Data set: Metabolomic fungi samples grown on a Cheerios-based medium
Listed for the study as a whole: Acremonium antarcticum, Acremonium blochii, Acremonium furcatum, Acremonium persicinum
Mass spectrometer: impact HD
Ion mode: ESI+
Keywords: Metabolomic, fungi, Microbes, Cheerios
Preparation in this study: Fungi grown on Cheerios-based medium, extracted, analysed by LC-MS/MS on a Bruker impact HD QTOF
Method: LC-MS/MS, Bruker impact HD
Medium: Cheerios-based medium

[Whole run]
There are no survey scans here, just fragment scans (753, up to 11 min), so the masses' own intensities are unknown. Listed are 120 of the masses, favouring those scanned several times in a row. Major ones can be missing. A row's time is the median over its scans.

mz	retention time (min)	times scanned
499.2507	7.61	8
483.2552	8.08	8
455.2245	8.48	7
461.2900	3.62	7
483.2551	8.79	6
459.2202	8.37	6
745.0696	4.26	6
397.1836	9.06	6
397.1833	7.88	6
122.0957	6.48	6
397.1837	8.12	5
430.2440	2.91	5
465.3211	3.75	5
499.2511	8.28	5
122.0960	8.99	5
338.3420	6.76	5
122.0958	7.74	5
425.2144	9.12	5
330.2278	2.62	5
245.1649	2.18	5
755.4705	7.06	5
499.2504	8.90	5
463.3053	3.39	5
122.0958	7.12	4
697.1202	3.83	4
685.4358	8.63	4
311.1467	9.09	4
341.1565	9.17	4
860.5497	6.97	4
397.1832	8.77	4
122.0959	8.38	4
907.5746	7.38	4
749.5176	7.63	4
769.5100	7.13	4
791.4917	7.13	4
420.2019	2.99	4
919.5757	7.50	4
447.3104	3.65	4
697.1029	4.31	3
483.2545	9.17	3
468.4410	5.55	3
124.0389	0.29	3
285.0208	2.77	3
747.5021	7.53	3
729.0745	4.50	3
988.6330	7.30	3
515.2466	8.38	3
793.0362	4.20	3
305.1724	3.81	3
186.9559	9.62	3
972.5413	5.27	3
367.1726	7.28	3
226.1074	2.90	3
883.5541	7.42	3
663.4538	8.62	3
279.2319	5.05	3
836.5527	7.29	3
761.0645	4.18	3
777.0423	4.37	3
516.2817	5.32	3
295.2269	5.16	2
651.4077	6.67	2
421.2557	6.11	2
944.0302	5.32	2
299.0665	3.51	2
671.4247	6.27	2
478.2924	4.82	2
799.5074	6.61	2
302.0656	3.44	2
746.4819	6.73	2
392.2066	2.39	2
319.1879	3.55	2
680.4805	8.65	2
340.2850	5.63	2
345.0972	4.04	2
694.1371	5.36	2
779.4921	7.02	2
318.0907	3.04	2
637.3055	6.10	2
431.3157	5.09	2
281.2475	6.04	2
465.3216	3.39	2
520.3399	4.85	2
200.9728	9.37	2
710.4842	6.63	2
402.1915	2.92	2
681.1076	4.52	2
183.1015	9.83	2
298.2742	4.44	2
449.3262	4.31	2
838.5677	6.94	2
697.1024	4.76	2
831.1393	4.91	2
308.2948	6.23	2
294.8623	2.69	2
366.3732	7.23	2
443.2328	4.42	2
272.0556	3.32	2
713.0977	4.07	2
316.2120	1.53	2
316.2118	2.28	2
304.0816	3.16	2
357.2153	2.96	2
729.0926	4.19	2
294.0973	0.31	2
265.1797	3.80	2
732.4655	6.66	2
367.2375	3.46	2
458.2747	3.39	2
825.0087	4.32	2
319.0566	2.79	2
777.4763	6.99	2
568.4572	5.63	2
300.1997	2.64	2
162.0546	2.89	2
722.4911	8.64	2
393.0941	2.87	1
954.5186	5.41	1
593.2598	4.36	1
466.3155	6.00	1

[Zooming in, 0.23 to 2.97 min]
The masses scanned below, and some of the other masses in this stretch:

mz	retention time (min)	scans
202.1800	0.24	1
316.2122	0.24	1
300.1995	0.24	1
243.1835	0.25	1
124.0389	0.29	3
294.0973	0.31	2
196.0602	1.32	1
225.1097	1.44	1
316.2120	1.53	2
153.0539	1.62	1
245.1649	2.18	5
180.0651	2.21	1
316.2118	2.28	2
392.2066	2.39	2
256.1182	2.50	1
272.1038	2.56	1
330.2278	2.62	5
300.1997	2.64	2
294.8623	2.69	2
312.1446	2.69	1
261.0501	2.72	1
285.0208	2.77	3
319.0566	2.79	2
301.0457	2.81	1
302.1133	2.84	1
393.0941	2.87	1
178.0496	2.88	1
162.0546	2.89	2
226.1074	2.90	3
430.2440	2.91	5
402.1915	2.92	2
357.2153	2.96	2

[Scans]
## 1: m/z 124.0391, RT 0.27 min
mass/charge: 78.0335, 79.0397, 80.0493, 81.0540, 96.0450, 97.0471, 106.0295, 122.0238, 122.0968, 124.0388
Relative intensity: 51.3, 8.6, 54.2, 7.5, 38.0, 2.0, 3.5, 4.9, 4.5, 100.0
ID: Best ion formula, uncertain: C6H6NO2+. Possibly formed in the source.
Peak assignments: 78.0335 C5H4N+ loss of CH2O2; 80.0493 C5H6N+ loss of CO2; 96.0450 C5H6NO+ loss of CO; 106.0295 C6H4NO+ loss of H2O; 124.0388 C6H6NO2+ (precursor)

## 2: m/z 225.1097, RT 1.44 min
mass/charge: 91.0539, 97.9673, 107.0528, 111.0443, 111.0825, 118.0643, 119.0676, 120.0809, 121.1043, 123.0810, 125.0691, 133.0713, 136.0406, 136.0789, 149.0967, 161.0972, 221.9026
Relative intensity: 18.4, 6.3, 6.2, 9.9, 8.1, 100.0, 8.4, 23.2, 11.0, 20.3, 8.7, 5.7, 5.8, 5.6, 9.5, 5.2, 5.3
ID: By mass alone: 120.0809 C8H10N+. Formula: undetermined. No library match.

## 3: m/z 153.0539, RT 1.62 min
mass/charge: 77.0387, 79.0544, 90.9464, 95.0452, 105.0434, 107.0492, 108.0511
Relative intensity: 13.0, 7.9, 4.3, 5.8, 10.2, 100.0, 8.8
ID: [M+H]+ of C8H8O3, probably 4-hydroxyphenylacetic acid, O=C(O)Cc1ccc(O)cc1.
Peak assignments: 77.0387 C6H5+ phenyl; 79.0544 C6H7+ loss of C2H2O3; 107.0492 C7H7O+ hydroxybenzyl
Chance of each structure for C8H8O3 [M+H]+: 4-hydroxyphenylacetic acid, O=C(O)Cc1ccc(O)cc1 73%; none of these 27%

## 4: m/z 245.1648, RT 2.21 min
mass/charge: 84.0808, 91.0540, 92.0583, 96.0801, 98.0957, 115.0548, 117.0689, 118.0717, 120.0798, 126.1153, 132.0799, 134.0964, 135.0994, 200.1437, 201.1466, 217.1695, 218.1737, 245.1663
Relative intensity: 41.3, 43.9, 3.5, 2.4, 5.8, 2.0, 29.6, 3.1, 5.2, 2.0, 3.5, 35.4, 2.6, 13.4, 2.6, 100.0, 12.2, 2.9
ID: Likely formula C15H20N2O ([M+H]+, ion C15H21N2O+). Likely class: Carboxylic acids and derivatives.
Peak assignments: 84.0808 C5H10N+ loss of C10H11NO; 91.0540 C7H7+ loss of C8H14N2O; 98.0957 C6H12N+ loss of C9H9NO; 117.0689 C9H9+ loss of C6H12N2O; 120.0798 C8H10N+ loss of C7H11NO; 134.0964 C9H12N+ loss of C6H9NO; 200.1437 C14H18N+ loss of CH3NO; 217.1695 C14H21N2+ loss of CO; 245.1663 C15H21N2O+ (precursor)
Chance of each structure for C15H20N2O [M+H]+: Verruculotoxin, OC1=NC(Cc2ccccc2)CN2CCCCC12 36%; none of these 64%

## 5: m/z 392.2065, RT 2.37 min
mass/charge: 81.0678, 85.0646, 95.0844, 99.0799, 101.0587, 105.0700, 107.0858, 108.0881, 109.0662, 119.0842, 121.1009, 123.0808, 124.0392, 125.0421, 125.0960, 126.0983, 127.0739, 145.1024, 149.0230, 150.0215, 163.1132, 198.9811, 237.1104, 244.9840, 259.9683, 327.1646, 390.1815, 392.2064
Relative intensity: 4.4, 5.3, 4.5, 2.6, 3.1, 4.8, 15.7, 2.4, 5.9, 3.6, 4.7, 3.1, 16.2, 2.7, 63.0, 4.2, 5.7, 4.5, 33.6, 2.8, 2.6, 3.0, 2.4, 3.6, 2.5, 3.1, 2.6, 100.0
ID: By mass alone: 125.0960 C8H13O+, 124.0392 C6H6NO2+, 121.1009 C9H13+, 107.0858 C8H11+, 105.0700 C8H9+, 85.0646 C5H9O+. Formula: undetermined. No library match.

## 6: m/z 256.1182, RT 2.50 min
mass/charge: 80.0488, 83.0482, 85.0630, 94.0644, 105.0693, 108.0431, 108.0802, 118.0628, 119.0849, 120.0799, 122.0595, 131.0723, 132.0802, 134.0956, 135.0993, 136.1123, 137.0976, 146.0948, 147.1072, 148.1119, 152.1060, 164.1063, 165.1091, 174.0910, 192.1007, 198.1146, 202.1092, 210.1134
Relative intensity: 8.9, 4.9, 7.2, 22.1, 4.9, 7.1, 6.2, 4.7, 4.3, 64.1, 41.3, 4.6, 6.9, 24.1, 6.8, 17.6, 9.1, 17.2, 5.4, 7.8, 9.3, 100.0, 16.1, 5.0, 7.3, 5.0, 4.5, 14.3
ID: Likely formula C12H17NO5 ([M+H]+, ion C12H18NO5+).
Peak assignments: 80.0488 C5H6N+ loss of C7H12O5; 83.0482 C5H7O+ loss of C7H11NO4; 94.0644 C6H8N+ loss of C6H10O5; 105.0693 C8H9+ loss of C4H9NO5; 108.0802 C7H10N+ loss of C5H8O5; 119.0849 C9H11+ loss of C3H7NO5; 120.0799 C8H10N+ loss of C4H8O5; 122.0595 C7H8NO+ loss of C5H10O4; 132.0802 C9H10N+ loss of C3H8O5; 134.0956 C9H12N+ loss of C3H6O5; 136.1123 C9H14N+ loss of C3H4O5; 148.1119 C10H14N+ loss of C2H4O5; 152.1060 C9H14NO+ loss of C3H4O4; 164.1063 C10H14NO+ loss of C2H4O4; 174.0910 C11H12NO+; 192.1007 C11H14NO2+ loss of CH2O2 + H2O

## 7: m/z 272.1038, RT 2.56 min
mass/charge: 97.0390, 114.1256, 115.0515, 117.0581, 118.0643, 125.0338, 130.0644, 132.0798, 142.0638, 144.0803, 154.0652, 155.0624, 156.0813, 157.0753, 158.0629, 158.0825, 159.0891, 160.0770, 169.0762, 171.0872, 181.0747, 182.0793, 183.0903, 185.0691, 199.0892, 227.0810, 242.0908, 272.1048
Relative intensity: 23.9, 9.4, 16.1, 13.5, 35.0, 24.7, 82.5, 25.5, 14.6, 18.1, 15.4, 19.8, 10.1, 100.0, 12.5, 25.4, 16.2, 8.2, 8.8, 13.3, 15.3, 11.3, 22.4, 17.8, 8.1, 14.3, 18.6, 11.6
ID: Precursor loses CH3NO to 227.0810. By mass alone: 169.0762 C11H9N2+, 157.0753 C10H9N2+, 154.0652 C11H8N+, 144.0803 C10H10N+, 130.0644 C9H8N+, 125.0338 C5H5N2O2+, 118.0643 C8H8N+, 97.0390 C4H5N2O+. Formula: undetermined. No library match.

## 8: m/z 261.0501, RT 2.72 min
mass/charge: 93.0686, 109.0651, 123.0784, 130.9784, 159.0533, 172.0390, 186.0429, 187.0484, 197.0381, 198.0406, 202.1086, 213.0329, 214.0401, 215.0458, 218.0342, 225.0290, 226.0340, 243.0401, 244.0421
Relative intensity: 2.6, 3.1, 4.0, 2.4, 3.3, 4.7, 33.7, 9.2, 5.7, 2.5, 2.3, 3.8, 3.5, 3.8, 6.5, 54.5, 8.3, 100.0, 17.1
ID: Best ion formula, uncertain: C12H9N2O5+.
Peak assignments: 172.0390 C10H6NO2+ loss of C2H3NO3; 186.0429 C10H6N2O2+•; 243.0401 C12H7N2O4+ loss of H2O

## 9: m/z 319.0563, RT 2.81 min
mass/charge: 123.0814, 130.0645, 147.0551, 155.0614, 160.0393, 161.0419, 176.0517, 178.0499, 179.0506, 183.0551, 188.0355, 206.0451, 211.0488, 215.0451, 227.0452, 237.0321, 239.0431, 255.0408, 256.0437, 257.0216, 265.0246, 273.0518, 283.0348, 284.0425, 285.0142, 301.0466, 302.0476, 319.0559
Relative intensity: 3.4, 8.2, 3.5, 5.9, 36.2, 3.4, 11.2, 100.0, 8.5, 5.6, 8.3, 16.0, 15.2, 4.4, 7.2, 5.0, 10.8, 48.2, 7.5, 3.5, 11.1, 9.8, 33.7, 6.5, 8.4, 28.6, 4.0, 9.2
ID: Likely formula C14H10N2O7 ([M+H]+, ion C14H11N2O7+).
Peak assignments: 130.0645 C9H8N+ loss of C5H3NO7; 160.0393 C9H6NO2+ loss of C5H5NO5; 178.0499 C9H8NO3+ loss of C5H3NO4; 183.0551 C11H7N2O+ loss of C3H4O6; 206.0451 C10H8NO4+ loss of C4H3NO3; 211.0488 C12H7N2O2+ loss of C2H4O5; 215.0451 C11H7N2O3+ loss of C3H4O4; 227.0452 C12H7N2O3+ loss of C2H4O4; 319.0559 C14H11N2O7+ (precursor)

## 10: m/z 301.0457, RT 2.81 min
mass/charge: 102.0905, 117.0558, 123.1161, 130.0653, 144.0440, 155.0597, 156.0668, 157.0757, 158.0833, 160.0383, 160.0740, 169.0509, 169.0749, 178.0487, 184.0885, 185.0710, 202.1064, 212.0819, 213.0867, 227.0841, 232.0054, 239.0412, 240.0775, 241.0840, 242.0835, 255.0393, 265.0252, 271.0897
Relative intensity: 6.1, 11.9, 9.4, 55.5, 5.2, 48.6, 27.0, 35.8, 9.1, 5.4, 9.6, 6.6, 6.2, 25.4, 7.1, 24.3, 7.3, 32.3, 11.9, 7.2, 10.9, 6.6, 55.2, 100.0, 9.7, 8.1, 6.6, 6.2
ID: Likely formula C14H8N2O6 ([M+H]+, ion C14H9N2O6+).

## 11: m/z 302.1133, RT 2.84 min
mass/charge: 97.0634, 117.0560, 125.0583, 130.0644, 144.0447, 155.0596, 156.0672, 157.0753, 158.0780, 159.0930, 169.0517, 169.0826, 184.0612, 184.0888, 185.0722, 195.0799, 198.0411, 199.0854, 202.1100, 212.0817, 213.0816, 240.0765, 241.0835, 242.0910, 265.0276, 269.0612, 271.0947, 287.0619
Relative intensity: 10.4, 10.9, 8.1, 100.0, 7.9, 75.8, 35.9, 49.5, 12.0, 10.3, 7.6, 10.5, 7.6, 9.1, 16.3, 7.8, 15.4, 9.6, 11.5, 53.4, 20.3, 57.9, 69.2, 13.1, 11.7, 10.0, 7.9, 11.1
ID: Best ion formula, uncertain: C15H16N3O4+.
Peak assignments: 117.0560 C8H7N+•; 130.0644 C9H8N+ loss of C6H8N2O4; 144.0447 C9H6NO+ loss of C6H10N2O3; 155.0596 C10H7N2+ loss of C5H9NO4; 156.0672 C10H8N2+•; 157.0753 C10H9N2+ loss of C5H7NO4; 195.0799 C14H11O+ loss of CH5N3O3; 198.0411 C11H6N2O2+•; 199.0854 C12H11N2O+ loss of C3H5NO3; 202.1100 C12H14N2O+•; 212.0817 C12H10N3O+ loss of C3H6O3; 240.0765 C13H10N3O2+ loss of C2H6O2; 241.0835 C13H11N3O2+•; 242.0910 C13H12N3O2+ loss of C2H4O2
Chance of each structure for C15H15N3O4 [M+H]+: 2-[(4-methyl-2-quinolinyl)hydrazinylidene]pentanedioic acid, Cc1cc(NN=C(CCC(=O)O)C(=O)O)nc2ccccc12 14%; CON1C(=O)C(CO)NC(=O)C1=Cc1c[nH]c2ccccc12 (in silico) 3%; none of these 83%

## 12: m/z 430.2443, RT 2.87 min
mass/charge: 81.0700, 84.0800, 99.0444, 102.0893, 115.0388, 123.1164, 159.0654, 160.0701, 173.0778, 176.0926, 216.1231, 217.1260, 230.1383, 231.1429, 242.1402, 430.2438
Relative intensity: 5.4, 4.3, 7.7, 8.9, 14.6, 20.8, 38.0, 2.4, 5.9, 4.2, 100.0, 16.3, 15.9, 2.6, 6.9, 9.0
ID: [M+H]+ of C21H35NO8, probably COC(=O)CCC(=O)OCCN1C(C)(C)CC(OC(=O)CCC(=O)OC)CC1(C)C. Likely class: Carboxylic acids and derivatives.
Peak assignments: 81.0700 C6H9+; 84.0800 C5H10N+ tetrahydropyridinium (piperidine type); 99.0444 C5H7O2+; 115.0388 C5H7O3+; 123.1164 C9H15+; 159.0654 C7H11O4+; 216.1231 C10H18NO4+; 230.1383 C11H20NO4+; 430.2438 C21H36NO8+ (precursor)
Chance of each structure for C21H35NO8 [M+H]+: COC(=O)CCC(=O)OCCN1C(C)(C)CC(OC(=O)CCC(=O)OC)CC1(C)C 77%; none of these 23%

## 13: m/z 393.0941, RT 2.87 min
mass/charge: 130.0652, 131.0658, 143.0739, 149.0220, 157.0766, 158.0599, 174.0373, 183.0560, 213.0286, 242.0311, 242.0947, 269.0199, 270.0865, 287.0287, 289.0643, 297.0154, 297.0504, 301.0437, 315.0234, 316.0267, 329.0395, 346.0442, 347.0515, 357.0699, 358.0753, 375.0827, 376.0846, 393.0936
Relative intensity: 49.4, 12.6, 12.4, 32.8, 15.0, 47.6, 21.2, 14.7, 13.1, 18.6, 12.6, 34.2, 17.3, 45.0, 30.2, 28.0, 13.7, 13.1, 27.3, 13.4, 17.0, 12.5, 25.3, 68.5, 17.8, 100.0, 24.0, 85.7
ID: Precursor loses H2O to 375.0827, C2H6O to 347.0515. By mass alone: 130.0652 C9H8N+. Formula: undetermined. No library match.

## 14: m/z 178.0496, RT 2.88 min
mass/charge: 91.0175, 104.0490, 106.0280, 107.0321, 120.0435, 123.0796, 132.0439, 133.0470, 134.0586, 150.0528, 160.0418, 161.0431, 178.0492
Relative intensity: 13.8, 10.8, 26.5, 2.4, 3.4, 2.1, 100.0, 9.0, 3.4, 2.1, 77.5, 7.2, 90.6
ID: Best ion formula, uncertain: C9H8NO3+. The call may need more than this one scan.
Peak assignments: 104.0490 C7H6N+ loss of C2H2O3; 106.0280 C6H4NO+ loss of C3H4O2; 132.0439 C8H6NO+ loss of CH2O2; 178.0492 C9H8NO3+ (precursor)
Chance of each structure for C9H7NO3 [M+H]+: 4,8-dihydroxy-1H-quinolin-2-one, O=c1cc(O)c2cccc(O)c2[nH]1 6%; 4,6-dihydroxy-1H-quinolin-2-one, O=c1cc(O)c2cc(O)ccc2[nH]1 5%; none of these 89%

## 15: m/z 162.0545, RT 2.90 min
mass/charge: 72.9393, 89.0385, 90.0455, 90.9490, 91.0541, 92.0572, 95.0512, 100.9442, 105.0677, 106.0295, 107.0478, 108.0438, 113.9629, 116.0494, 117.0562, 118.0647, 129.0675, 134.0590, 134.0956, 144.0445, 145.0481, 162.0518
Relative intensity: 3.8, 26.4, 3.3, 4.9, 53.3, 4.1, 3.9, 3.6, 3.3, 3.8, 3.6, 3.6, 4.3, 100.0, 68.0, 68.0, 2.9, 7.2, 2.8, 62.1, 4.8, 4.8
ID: C9H7NO2, seen as [M+H]+. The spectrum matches Indole-3-carboxylic acid, O=C(O)c1c[nH]c2ccccc12 (MSI level 2). A positional isomer or stereoisomer could give the same spectrum. Class: Organoheterocyclic compounds > Indoles and derivatives.
Peak assignments: 89.0385 C7H5+ loss of C2H3NO2; 91.0541 C7H7+ loss of C2HNO2; 116.0494 C8H6N+ loss of CH2O2; 117.0562 C8H7N+•; 118.0647 C8H8N+ loss of CO2; 144.0445 C9H6NO+ loss of H2O

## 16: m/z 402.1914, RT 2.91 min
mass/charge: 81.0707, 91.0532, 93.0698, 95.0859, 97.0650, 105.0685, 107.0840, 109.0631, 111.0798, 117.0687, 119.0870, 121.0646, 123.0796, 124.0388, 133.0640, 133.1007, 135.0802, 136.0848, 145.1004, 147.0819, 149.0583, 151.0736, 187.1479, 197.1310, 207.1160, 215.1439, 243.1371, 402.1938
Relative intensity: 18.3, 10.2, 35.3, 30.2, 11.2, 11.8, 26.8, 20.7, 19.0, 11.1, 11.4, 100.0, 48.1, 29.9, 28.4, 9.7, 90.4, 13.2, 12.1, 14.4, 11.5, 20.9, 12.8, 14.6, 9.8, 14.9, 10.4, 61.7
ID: By mass alone: 145.1004 C11H13+, 135.0802 C9H11O+, 133.1007 C10H13+, 133.0640 C9H9O+, 124.0388 C6H6NO2+, 121.0646 C8H9O+, 111.0798 C7H11O+, 97.0650 C6H9O+, 95.0859 C7H11+, 93.0698 C7H9+. Formula: undetermined. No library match.

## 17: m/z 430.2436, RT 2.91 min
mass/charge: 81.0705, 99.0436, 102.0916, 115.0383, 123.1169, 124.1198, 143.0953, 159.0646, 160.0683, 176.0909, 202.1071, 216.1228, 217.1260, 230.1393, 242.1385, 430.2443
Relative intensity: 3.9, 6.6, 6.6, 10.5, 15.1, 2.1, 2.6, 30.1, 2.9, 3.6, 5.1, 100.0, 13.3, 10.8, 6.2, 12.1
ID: [M+H]+ of C21H35NO8, probably COC(=O)CCC(=O)OCCN1C(C)(C)CC(OC(=O)CCC(=O)OC)CC1(C)C. Likely class: Carboxylic acids and derivatives.
Peak assignments: 99.0436 C5H7O2+; 102.0916 C5H12NO+; 115.0383 C5H7O3+; 123.1169 C9H15+; 159.0646 C7H11O4+; 202.1071 C9H16NO4+; 216.1228 C10H18NO4+; 242.1385 C12H20NO4+ loss of C9H16O4; 430.2443 C21H36NO8+ (precursor)
Chance of each structure for C21H35NO8 [M+H]+: COC(=O)CCC(=O)OCCN1C(C)(C)CC(OC(=O)CCC(=O)OC)CC1(C)C 77%; none of these 23%

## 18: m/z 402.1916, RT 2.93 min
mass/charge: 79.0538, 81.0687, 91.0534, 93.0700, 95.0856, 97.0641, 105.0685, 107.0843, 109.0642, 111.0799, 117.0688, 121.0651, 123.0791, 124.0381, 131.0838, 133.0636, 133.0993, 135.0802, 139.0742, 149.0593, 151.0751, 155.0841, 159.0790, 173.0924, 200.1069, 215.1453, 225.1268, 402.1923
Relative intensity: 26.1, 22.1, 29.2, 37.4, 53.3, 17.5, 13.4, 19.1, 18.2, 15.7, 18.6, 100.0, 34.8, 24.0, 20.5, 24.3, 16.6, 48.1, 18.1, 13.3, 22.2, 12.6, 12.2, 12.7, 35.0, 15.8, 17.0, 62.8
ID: Best ion formula, uncertain: C22H28NO6+.
Peak assignments: 79.0538 C6H7+; 81.0687 C6H9+; 91.0534 C7H7+; 93.0700 C7H9+; 95.0856 C7H11+; 97.0641 C6H9O+; 107.0843 C8H11+; 109.0642 C7H9O+; 111.0799 C7H11O+; 117.0688 C9H9+; 121.0651 C8H9O+; 124.0381 C6H6NO2+; 133.0636 C9H9O+; 135.0802 C9H11O+; 139.0742 C8H11O2+; 149.0593 C9H9O2+; 151.0751 C9H11O2+; 200.1069 C13H14NO+; 225.1268 C16H17O+ loss of C6H11NO5; 402.1923 C22H28NO6+ (precursor)
Chance of each structure: Tirandalydigin, CC(C=CC(O)=C1C(=O)CNC1=O)=CC(C)C1OC2(C)OC(C=CC23CO3)C1C as [M+H]+ 44%; tirandamycin D, CC(C=CC(O)=C1C(=O)CNC1=O)=CC(C)C1OC2(C)OC(C(=O)C=C2C)C1C as [M+H]+ 7%; CC(C=CC(O)=C1C(=O)CNC1=O)=CC(C)C1OC2(C)OC(C1C)C(O)C1OC12C as [M+H-H2O]+ 5%; none of these 44%

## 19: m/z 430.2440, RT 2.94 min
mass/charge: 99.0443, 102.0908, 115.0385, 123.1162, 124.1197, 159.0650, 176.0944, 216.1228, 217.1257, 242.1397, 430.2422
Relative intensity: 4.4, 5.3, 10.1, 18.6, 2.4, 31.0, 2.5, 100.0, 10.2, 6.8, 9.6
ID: [M+H]+ of C21H35NO8, probably COC(=O)CCC(=O)OCCN1C(C)(C)CC(OC(=O)CCC(=O)OC)CC1(C)C. Likely class: Carboxylic acids and derivatives.
Peak assignments: 99.0443 C5H7O2+; 102.0908 C5H12NO+; 115.0385 C5H7O3+; 123.1162 C9H15+; 159.0650 C7H11O4+; 216.1228 C10H18NO4+; 430.2422 C21H36NO8+ (precursor)
Chance of each structure for C21H35NO8 [M+H]+: COC(=O)CCC(=O)OCCN1C(C)(C)CC(OC(=O)CCC(=O)OC)CC1(C)C 78%; none of these 22%

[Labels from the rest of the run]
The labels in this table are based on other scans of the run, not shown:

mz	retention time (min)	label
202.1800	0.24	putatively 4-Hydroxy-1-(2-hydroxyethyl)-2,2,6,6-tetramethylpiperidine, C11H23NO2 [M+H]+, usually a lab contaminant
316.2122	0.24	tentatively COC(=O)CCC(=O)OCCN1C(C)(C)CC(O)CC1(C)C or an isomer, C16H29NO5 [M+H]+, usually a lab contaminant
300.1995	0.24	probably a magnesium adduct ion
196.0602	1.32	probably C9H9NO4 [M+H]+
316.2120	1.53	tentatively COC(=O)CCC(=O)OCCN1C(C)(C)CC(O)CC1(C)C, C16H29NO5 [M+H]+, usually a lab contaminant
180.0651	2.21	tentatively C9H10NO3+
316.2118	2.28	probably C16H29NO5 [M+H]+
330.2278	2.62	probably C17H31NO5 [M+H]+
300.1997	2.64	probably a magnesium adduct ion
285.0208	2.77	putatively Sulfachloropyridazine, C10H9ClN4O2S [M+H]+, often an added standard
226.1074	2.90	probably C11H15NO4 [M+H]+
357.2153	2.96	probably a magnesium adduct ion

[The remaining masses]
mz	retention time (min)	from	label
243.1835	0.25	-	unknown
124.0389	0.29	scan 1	tentatively C6H6NO2+
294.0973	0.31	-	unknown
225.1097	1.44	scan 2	unknown
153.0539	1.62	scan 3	likely 4-hydroxyphenylacetic acid, C8H8O3 [M+H]+
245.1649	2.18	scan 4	probably C15H20N2O [M+H]+
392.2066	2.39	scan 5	unknown
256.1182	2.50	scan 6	probably C12H17NO5 [M+H]+
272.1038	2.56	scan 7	unknown
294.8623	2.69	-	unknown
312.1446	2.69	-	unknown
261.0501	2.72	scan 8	tentatively C12H9N2O5+
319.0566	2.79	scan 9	probably C14H10N2O7 [M+H]+
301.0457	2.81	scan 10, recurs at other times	probably C14H8N2O6 [M+H]+ (perhaps background, or a peak's tail)
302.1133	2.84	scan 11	tentatively C15H16N3O4+
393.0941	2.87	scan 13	unknown
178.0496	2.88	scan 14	tentatively C9H8NO3+
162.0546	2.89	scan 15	putatively Indole-3-carboxylic acid, C9H7NO2 [M+H]+
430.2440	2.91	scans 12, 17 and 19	likely COC(=O)CCC(=O)OCCN1C(C)(C)CC(OC(=O)CCC(=O)OC)CC1(C)C, C21H35NO8 [M+H]+, usually a lab contaminant
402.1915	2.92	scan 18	tentatively C22H28NO6+